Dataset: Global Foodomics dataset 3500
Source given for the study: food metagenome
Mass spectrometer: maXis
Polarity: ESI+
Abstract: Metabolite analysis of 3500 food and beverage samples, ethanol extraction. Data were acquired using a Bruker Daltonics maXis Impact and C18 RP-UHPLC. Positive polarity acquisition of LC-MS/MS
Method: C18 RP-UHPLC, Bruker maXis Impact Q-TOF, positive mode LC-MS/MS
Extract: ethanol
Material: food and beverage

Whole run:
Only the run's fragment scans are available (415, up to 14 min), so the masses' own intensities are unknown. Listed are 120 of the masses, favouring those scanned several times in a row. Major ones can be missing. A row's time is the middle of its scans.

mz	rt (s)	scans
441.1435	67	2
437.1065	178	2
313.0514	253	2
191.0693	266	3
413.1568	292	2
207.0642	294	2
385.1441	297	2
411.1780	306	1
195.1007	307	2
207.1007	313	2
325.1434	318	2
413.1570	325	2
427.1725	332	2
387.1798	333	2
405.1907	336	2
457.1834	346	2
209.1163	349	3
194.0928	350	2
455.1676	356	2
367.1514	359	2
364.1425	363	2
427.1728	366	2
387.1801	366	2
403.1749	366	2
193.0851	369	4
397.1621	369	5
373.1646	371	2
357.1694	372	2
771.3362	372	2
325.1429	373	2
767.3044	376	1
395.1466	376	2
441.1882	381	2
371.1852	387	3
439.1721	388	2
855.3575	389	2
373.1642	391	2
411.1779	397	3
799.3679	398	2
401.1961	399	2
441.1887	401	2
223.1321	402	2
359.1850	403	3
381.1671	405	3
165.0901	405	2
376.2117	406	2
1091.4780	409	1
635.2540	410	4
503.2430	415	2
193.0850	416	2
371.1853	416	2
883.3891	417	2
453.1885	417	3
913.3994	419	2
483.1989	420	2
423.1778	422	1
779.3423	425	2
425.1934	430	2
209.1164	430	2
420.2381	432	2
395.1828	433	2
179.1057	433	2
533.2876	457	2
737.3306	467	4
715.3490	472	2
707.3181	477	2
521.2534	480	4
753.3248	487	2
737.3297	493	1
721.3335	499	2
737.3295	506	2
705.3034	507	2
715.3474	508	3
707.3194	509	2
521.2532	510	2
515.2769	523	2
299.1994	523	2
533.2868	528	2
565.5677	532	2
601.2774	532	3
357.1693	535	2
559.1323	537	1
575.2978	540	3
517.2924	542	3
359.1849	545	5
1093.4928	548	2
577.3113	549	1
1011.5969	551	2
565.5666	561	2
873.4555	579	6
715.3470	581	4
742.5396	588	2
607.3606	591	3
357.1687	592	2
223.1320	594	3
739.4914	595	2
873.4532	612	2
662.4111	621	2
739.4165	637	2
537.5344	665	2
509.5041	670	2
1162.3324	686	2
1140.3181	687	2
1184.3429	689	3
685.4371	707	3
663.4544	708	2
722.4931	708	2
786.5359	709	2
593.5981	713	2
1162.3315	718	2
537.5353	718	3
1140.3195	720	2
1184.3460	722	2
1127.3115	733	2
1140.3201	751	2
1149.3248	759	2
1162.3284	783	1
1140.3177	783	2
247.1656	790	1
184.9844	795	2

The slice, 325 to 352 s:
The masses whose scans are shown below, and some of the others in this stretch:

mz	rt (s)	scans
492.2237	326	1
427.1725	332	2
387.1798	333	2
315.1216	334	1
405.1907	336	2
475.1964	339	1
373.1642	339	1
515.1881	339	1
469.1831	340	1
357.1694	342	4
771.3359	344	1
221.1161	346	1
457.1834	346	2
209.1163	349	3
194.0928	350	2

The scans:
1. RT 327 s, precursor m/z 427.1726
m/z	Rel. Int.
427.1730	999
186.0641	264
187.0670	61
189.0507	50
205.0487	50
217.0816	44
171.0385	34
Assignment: Tentative composition C22H28NaO7+.
Peak formulas, by exact mass:
186.0641 = C10H11NaO2+•
189.0507 = C9H10NaO3+
205.0487 = C11H9O4+
217.0816 = C11H14NaO3+
427.1730 = C22H28NaO7+ precursor

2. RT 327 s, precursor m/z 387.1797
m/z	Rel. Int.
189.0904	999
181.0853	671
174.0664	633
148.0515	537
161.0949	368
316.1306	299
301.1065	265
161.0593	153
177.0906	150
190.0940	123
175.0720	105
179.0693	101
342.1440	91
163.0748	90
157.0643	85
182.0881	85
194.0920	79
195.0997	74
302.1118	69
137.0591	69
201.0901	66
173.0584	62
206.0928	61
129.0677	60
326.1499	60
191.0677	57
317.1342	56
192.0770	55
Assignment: Ion C22H27O6+, likely [M+H]+ of C22H26O6; structure open.
Peak formulas, by exact mass:
137.0591 = C8H9O2+
148.0515 = C9H8O2+•
157.0643 = C11H9O+
161.0593 = C10H9O2+
161.0949 = C11H13O+
163.0748 = C10H11O2+
173.0584 = C11H9O2+
174.0664 = C11H10O2+•
177.0906 = C11H13O2+
179.0693 = C10H11O3+
181.0853 = C10H13O3+
189.0904 = C12H13O2+
195.0997 = C11H15O3+
201.0901 = C13H13O2+
301.1065 = C17H17O5+
316.1306 = C18H20O5+•

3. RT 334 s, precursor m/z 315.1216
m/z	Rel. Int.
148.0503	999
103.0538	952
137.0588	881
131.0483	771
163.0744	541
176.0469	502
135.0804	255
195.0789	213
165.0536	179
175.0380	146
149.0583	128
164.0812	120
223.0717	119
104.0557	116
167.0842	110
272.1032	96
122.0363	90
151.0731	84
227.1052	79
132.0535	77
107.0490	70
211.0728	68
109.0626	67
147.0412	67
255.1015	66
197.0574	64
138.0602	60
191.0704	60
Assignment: Ion C18H19O5+, likely [M+H]+ of C18H18O5; structure open.
Peak formulas, by exact mass:
103.0538 = C8H7+
107.0490 = C7H7O+
131.0483 = C9H7O+
135.0804 = C9H11O+
137.0588 = C8H9O2+
148.0503 = C9H8O2+•
149.0583 = C9H9O2+
163.0744 = C10H11O2+
164.0812 = C10H12O2+•
165.0536 = C9H9O3+
167.0842 = C13H11+
175.0380 = C10H7O3+
176.0469 = C10H8O3+•
191.0704 = C11H11O3+
195.0789 = C14H11O+
197.0574 = C13H9O2+
211.0728 = C14H11O2+
227.1052 = C15H15O2+
255.1015 = C16H15O3+

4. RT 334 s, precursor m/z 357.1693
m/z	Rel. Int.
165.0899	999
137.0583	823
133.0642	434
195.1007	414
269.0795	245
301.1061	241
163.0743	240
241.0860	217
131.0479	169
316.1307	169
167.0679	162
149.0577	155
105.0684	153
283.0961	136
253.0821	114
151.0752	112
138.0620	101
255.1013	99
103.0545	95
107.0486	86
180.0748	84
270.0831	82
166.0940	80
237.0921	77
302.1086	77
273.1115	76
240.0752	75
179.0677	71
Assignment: The ion is C21H25O5+.
Peak formulas, by exact mass:
103.0545 = C8H7+
105.0684 = C8H9+
107.0486 = C7H7O+
131.0479 = C9H7O+
133.0642 = C9H9O+
137.0583 = C8H9O2+
151.0752 = C9H11O2+
163.0743 = C10H11O2+
165.0899 = C10H13O2+
195.1007 = C11H15O3+
241.0860 = C15H13O3+
255.1013 = C16H15O3+
269.0795 = C16H13O4+
273.1115 = C16H17O4+
283.0961 = C17H15O4+
301.1061 = C17H17O5+
316.1307 = C18H20O5+•

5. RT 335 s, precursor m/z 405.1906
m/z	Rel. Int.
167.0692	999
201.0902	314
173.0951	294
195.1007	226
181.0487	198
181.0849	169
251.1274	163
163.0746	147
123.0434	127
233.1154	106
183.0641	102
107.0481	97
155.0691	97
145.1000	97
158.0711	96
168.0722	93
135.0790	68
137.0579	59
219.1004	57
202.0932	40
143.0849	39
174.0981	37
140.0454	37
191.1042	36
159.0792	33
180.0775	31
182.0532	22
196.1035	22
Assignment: Level 2: Fragransin B2 | C22H28O7 | [M+H]+ | COc1cc(C2OC(c3cc(OC)c(O)c(OC)c3)C(C)C2C)cc(OC)c1O Stereochemistry is not determined. Belongs to Lignans, neolignans and related compounds > Furanoid lignans.
Peak formulas, by exact mass:
107.0481 = C7H7O+
123.0434 = C7H7O2+
135.0790 = C9H11O+
137.0579 = C8H9O2+
143.0849 = C11H11+
145.1000 = C11H13+
155.0691 = C8H11O3+ (piece *c1cc(OC)c(O)c(OC)c1)
163.0746 = C10H11O2+
167.0692 = C9H11O3+
173.0951 = C12H13O+
181.0487 = C9H9O4+
181.0849 = C10H13O3+
183.0641 = C9H11O4+
195.1007 = C11H15O3+
201.0902 = C13H13O2+
219.1004 = C13H15O3+
233.1154 = C14H17O3+
251.1274 = C14H19O4+ (piece *C1OC(c2cc(OC)c(O)c(OC)c2)C(C)C1C)

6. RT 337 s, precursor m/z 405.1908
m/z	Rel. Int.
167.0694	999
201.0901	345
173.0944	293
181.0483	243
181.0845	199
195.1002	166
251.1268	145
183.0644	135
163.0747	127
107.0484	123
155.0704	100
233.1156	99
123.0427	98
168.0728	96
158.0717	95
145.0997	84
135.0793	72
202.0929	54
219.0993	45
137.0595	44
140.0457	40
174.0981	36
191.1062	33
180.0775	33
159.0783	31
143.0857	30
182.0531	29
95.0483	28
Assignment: Level 2: Fragransin B2 | C22H28O7 | [M+H]+ | COc1cc(C2OC(c3cc(OC)c(O)c(OC)c3)C(C)C2C)cc(OC)c1O A positional isomer or stereoisomer could give the same spectrum. Class: Lignans, neolignans and related compounds > Furanoid lignans.
Peak formulas, by exact mass:
95.0483 = C6H7O+
107.0484 = C7H7O+
123.0427 = C7H7O2+
135.0793 = C9H11O+
137.0595 = C8H9O2+
143.0857 = C11H11+
145.0997 = C11H13+
155.0704 = C8H11O3+ (piece *c1cc(OC)c(O)c(OC)c1)
163.0747 = C10H11O2+
167.0694 = C9H11O3+
173.0944 = C12H13O+
181.0483 = C9H9O4+
181.0845 = C10H13O3+
183.0644 = C9H11O4+
191.1062 = C12H15O2+
195.1002 = C11H15O3+
201.0901 = C13H13O2+
219.0993 = C13H15O3+
233.1156 = C14H17O3+
251.1268 = C14H19O4+ (piece *C1OC(c2cc(OC)c(O)c(OC)c2)C(C)C1C)

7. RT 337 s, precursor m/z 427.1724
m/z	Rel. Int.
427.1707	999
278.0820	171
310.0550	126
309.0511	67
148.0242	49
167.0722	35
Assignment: Comes out with scan 5, and the two masses fit one molecule, C22H28O7, as [M+H]+ there and [M+Na]+ here. Without that clue: Tentative composition C24H27O7+. A better scan would help confirm this.

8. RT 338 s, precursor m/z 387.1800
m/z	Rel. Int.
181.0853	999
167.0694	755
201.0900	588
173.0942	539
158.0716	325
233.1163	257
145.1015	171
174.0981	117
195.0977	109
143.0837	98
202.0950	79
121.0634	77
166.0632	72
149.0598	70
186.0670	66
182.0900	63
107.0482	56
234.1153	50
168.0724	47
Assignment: Appears at about the same time as scan 5, and together they fit one molecule, C22H28O7, as [M+H]+ there and [M+H-H2O]+ here. Level 2: Fragransin B2 | C22H28O7 | [M+H-H2O]+ | COc1cc(C2OC(c3cc(OC)c(O)c(OC)c3)C(C)C2C)cc(OC)c1O Regioisomers cannot be ruled out by MS2. Class: Furanoid lignans.
Peak formulas, by exact mass:
107.0482 = C7H7O+
121.0634 = C8H9O+
145.1015 = C11H13+
158.0716 = C11H10O+•
167.0694 = C9H11O3+
173.0942 = C12H13O+
181.0853 = C10H13O3+
201.0900 = C13H13O2+
233.1163 = C14H17O3+

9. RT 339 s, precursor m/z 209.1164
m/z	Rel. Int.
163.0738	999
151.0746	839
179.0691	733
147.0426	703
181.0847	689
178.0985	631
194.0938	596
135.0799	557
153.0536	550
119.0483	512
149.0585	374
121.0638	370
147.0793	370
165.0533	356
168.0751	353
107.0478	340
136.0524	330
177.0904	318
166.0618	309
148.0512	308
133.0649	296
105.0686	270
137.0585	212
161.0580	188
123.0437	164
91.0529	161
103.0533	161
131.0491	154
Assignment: Ion C12H17O3+, likely [M+H]+ of C12H16O3; structure open.
Peak formulas, by exact mass:
91.0529 = C7H7+
103.0533 = C8H7+
105.0686 = C8H9+
107.0478 = C7H7O+
119.0483 = C8H7O+
121.0638 = C8H9O+
123.0437 = C7H7O2+
131.0491 = C9H7O+
133.0649 = C9H9O+
135.0799 = C9H11O+
136.0524 = C8H8O2+•
137.0585 = C8H9O2+
147.0426 = C9H7O2+
147.0793 = C10H11O+
148.0512 = C9H8O2+•
149.0585 = C9H9O2+
151.0746 = C9H11O2+
153.0536 = C8H9O3+
161.0580 = C10H9O2+
163.0738 = C10H11O2+
165.0533 = C9H9O3+
166.0618 = C9H10O3+•
177.0904 = C11H13O2+
178.0985 = C11H14O2+•
179.0691 = C10H11O3+
181.0847 = C10H13O3+
194.0938 = C11H14O3+•
Candidates for C12H16O3 [M+H]+, with the chance of each:
0.25 Isoelemicin, CC=Cc1cc(OC)c(OC)c(OC)c1
0.17 alpha-Asarone, CC=Cc1cc(OC)c(OC)cc1OC
0.58 not listed

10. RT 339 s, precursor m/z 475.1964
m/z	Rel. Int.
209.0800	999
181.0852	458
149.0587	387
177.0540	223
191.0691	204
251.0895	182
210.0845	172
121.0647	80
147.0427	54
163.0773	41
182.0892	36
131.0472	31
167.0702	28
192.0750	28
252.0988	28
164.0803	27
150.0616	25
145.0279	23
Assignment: Tentative composition C25H31O9+.
Peak formulas, by exact mass:
121.0647 = C8H9O+
147.0427 = C9H7O2+
149.0587 = C9H9O2+
177.0540 = C10H9O3+
181.0852 = C10H13O3+
191.0691 = C11H11O3+
209.0800 = C11H13O4+
251.0895 = C13H15O5+

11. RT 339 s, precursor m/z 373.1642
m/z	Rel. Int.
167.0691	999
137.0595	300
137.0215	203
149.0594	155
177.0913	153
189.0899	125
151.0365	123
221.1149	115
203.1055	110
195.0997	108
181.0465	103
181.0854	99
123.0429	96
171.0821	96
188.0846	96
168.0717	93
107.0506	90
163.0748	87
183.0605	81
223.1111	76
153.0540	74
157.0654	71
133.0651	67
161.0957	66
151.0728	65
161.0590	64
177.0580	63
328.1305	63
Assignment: The ion is C21H25O6+.
Peak formulas, by exact mass:
123.0429 = C7H7O2+
133.0651 = C9H9O+
137.0215 = C7H5O3+
137.0595 = C8H9O2+
149.0594 = C9H9O2+
153.0540 = C8H9O3+
161.0590 = C10H9O2+
161.0957 = C11H13O+
163.0748 = C10H11O2+
167.0691 = C9H11O3+
177.0913 = C11H13O2+
181.0854 = C10H13O3+
189.0899 = C12H13O2+
195.0997 = C11H15O3+
203.1055 = C13H15O2+
221.1149 = C13H17O3+
223.1111 = C16H15O+

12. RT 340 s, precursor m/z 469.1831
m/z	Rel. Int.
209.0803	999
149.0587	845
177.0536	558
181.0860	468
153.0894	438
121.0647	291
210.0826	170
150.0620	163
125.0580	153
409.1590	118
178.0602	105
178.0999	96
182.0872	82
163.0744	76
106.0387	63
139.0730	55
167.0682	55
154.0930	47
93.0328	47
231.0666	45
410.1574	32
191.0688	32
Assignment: Ion C24H30NaO8+, likely [M+Na]+ of C24H30O8; structure open. Class: Benzene and substituted derivatives.
Peak formulas, by exact mass:
93.0328 = C6H5O+
121.0647 = C8H9O+
125.0580 = C7H9O2+
139.0730 = C6H12NaO2+
149.0587 = C9H9O2+
153.0894 = C9H13O2+
163.0744 = C10H11O2+
177.0536 = C10H9O3+
181.0860 = C10H13O3+
209.0803 = C11H13O4+
409.1590 = C22H26NaO6+
Candidates for C24H30O8 [M+Na]+, with the chance of each:
0.13 COc1ccc(C(OC(C)=O)C(C)Oc2c(OC)cc(C=CCO)cc2OC)cc1OC
0.03 C=CCc1cc(OC)c(OC(C)C(OC(C)=O)c2ccc(OC)c(OC)c2)c(OC)c1O (in silico)
0.84 not listed

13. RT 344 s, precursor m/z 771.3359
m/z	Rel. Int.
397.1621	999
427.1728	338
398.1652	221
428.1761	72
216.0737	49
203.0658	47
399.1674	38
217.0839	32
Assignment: The ion is C42H52NaO12+.
Peak formulas, by exact mass:
203.0658 = C10H12NaO3+

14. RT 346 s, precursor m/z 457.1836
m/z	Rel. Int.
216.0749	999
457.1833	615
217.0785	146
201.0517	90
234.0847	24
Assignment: Tentative composition C23H30NaO8+.
Peak formulas, by exact mass:
201.0517 = C10H10NaO3+
216.0749 = C11H13NaO3+•
457.1833 = C23H30NaO8+ precursor
Candidates for C23H30O8 [M+Na]+, with the chance of each:
0.14 C=CCc1cc(OC)c(OC(c2cc(OC)c(OC)c(OC)c2)C(O)CO)c(OC)c1
0.04 C=CCc1cc(OC)c(OC(C)C(O)c2cc(OC)c(OC)c(OC)c2O)c(OC)c1 (in silico)
0.03 C=CCc1cc(OC)c(OC(CO)C(O)c2cc(OC)c(OC)c(OC)c2)c(OC)c1
0.79 not listed

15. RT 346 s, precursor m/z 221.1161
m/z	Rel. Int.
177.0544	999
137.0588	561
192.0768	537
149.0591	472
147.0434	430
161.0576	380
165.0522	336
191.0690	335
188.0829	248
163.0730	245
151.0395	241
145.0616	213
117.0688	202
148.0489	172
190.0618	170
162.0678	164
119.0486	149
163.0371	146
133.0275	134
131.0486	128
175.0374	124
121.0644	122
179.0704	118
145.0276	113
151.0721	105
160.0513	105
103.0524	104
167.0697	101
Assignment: Level 3: related to the [M+H]+ ion of 3,4,5-trimethoxycinnamic aldehyde, COc1cc(C=CC=O)cc(OC)c1OC, with +CH2 -O (-1.9793 Da). So [M+H]+ of C13H16O3. The link is tentative.
Peak formulas, by exact mass:
117.0688 = C9H9+
119.0486 = C8H7O+
121.0644 = C8H9O+
131.0486 = C9H7O+
133.0275 = C8H5O2+
137.0588 = C8H9O2+
147.0434 = C9H7O2+
149.0591 = C9H9O2+
160.0513 = C10H8O2+•
161.0576 = C10H9O2+
162.0678 = C10H10O2+•
167.0697 = C9H11O3+
177.0544 = C10H9O3+
188.0829 = C12H12O2+•
191.0690 = C11H11O3+
192.0768 = C11H12O3+•

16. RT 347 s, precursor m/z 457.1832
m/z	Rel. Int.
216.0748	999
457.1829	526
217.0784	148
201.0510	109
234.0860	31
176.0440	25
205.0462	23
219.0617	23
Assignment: Tentative composition C23H30NaO8+.
Peak formulas, by exact mass:
201.0510 = C10H10NaO3+
216.0748 = C11H13NaO3+•
457.1829 = C23H30NaO8+ precursor
Candidates for C23H30O8 [M+Na]+, with the chance of each:
0.14 C=CCc1cc(OC)c(OC(c2cc(OC)c(OC)c(OC)c2)C(O)CO)c(OC)c1
0.04 C=CCc1cc(OC)c(OC(C)C(O)c2cc(OC)c(OC)c(OC)c2O)c(OC)c1 (in silico)
0.03 C=CCc1cc(OC)c(OC(CO)C(O)c2cc(OC)c(OC)c(OC)c2)c(OC)c1
0.79 not listed

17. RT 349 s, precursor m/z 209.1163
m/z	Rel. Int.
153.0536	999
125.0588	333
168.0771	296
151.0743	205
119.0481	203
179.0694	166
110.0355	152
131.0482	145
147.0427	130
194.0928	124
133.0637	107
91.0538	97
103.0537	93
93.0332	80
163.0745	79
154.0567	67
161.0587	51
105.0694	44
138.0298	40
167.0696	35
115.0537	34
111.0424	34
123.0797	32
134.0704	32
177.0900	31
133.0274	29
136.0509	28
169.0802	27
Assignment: The ion is C12H17O3+. Class: Phenol ethers.
Peak formulas, by exact mass:
91.0538 = C7H7+
93.0332 = C6H5O+
103.0537 = C8H7+
105.0694 = C8H9+
110.0355 = C6H6O2+•
119.0481 = C8H7O+
125.0588 = C7H9O2+
131.0482 = C9H7O+
133.0637 = C9H9O+
147.0427 = C9H7O2+
151.0743 = C9H11O2+
153.0536 = C8H9O3+
161.0587 = C10H9O2+
163.0745 = C10H11O2+
168.0771 = C9H12O3+•
179.0694 = C10H11O3+
194.0928 = C11H14O3+•

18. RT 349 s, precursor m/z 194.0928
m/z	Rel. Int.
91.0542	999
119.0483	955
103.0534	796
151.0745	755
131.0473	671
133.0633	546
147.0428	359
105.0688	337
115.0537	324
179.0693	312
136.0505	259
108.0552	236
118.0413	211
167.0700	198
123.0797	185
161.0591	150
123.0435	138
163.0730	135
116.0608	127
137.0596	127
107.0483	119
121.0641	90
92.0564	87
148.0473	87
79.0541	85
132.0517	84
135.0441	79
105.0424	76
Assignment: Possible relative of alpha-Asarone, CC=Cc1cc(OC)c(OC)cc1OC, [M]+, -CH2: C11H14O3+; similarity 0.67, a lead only. Candidate ion formulas, none certain: C9H12N3O2+ 0.41. Small ions: 115.0537 C9H7+, 103.0534 C8H7+, 91.0542 C7H7+, 79.0541 C6H7+.

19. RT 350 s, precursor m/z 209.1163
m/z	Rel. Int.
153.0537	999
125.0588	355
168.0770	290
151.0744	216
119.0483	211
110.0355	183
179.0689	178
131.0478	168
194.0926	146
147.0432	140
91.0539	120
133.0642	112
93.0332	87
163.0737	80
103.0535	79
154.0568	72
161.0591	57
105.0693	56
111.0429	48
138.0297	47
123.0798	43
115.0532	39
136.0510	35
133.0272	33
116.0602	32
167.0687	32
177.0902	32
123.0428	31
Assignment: The ion is C12H17O3+. Class: Phenol ethers.
Peak formulas, by exact mass:
91.0539 = C7H7+
93.0332 = C6H5O+
103.0535 = C8H7+
105.0693 = C8H9+
110.0355 = C6H6O2+•
111.0429 = C6H7O2+
119.0483 = C8H7O+
123.0798 = C8H11O+
125.0588 = C7H9O2+
131.0478 = C9H7O+
133.0642 = C9H9O+
147.0432 = C9H7O2+
151.0744 = C9H11O2+
153.0537 = C8H9O3+
161.0591 = C10H9O2+
163.0737 = C10H11O2+
168.0770 = C9H12O3+•
179.0689 = C10H11O3+
194.0926 = C11H14O3+•

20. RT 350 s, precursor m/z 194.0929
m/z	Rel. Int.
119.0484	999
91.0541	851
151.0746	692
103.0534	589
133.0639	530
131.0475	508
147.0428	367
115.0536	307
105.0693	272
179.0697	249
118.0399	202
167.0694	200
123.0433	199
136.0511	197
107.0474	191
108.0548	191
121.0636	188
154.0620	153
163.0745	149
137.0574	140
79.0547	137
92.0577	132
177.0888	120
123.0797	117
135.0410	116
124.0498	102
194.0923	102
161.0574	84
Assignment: Tentative composition C9H12N3O2+. This spectrum alone may not be enough to confirm it.
Peak formulas, by exact mass:
79.0547 = C6H7+
91.0541 = C7H7+
103.0534 = C8H7+
105.0693 = C8H9+
108.0548 = C5H6N3+
118.0399 = C6H4N3+
119.0484 = C8H7O+
121.0636 = C8H9O+
123.0433 = C7H7O2+
123.0797 = C8H11O+
124.0498 = C5H6N3O+
135.0410 = C6H5N3O+•
137.0574 = C6H7N3O+•
167.0694 = C7H9N3O2+•
177.0888 = C9H11N3O+•
194.0923 = C9H12N3O2+ precursor
Candidates for C9H11N3O2 [M+H]+, with the chance of each:
0.10 CC(=O)Nc1cccc(NC(C)=O)n1
0.90 not listed

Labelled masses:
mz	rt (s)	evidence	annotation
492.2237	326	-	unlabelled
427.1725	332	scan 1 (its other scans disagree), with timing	probably [M+Na]+ of the molecule that gives 405.1907 (putatively Fragransin B2)
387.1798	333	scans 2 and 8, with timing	probably [M+H-H2O]+ of the molecule that gives 405.1907 (putatively Fragransin B2)
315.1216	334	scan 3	probably C18H18O5 [M+H]+
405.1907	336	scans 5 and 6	putatively Fragransin B2, C22H28O7 [M+H]+
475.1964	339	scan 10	tentatively C25H31O9+
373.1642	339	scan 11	C21H25O6+
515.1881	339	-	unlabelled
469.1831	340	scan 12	probably C24H30O8 [M+Na]+
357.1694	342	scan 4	C21H25O5+
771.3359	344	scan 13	C42H52NaO12+
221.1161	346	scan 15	probably C13H16O3 [M+H]+
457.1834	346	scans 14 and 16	tentatively C23H30NaO8+
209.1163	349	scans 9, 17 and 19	probably C12H16O3 [M+H]+
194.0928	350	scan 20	tentatively C9H12N3O2+

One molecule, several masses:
- At 336 s, 3 masses probably come from one molecule, putatively Fragransin B2 (C22H28O7): 405.1907 [M+H]+, 427.1725 [M+Na]+ and 387.1798 [M+H-H2O]+.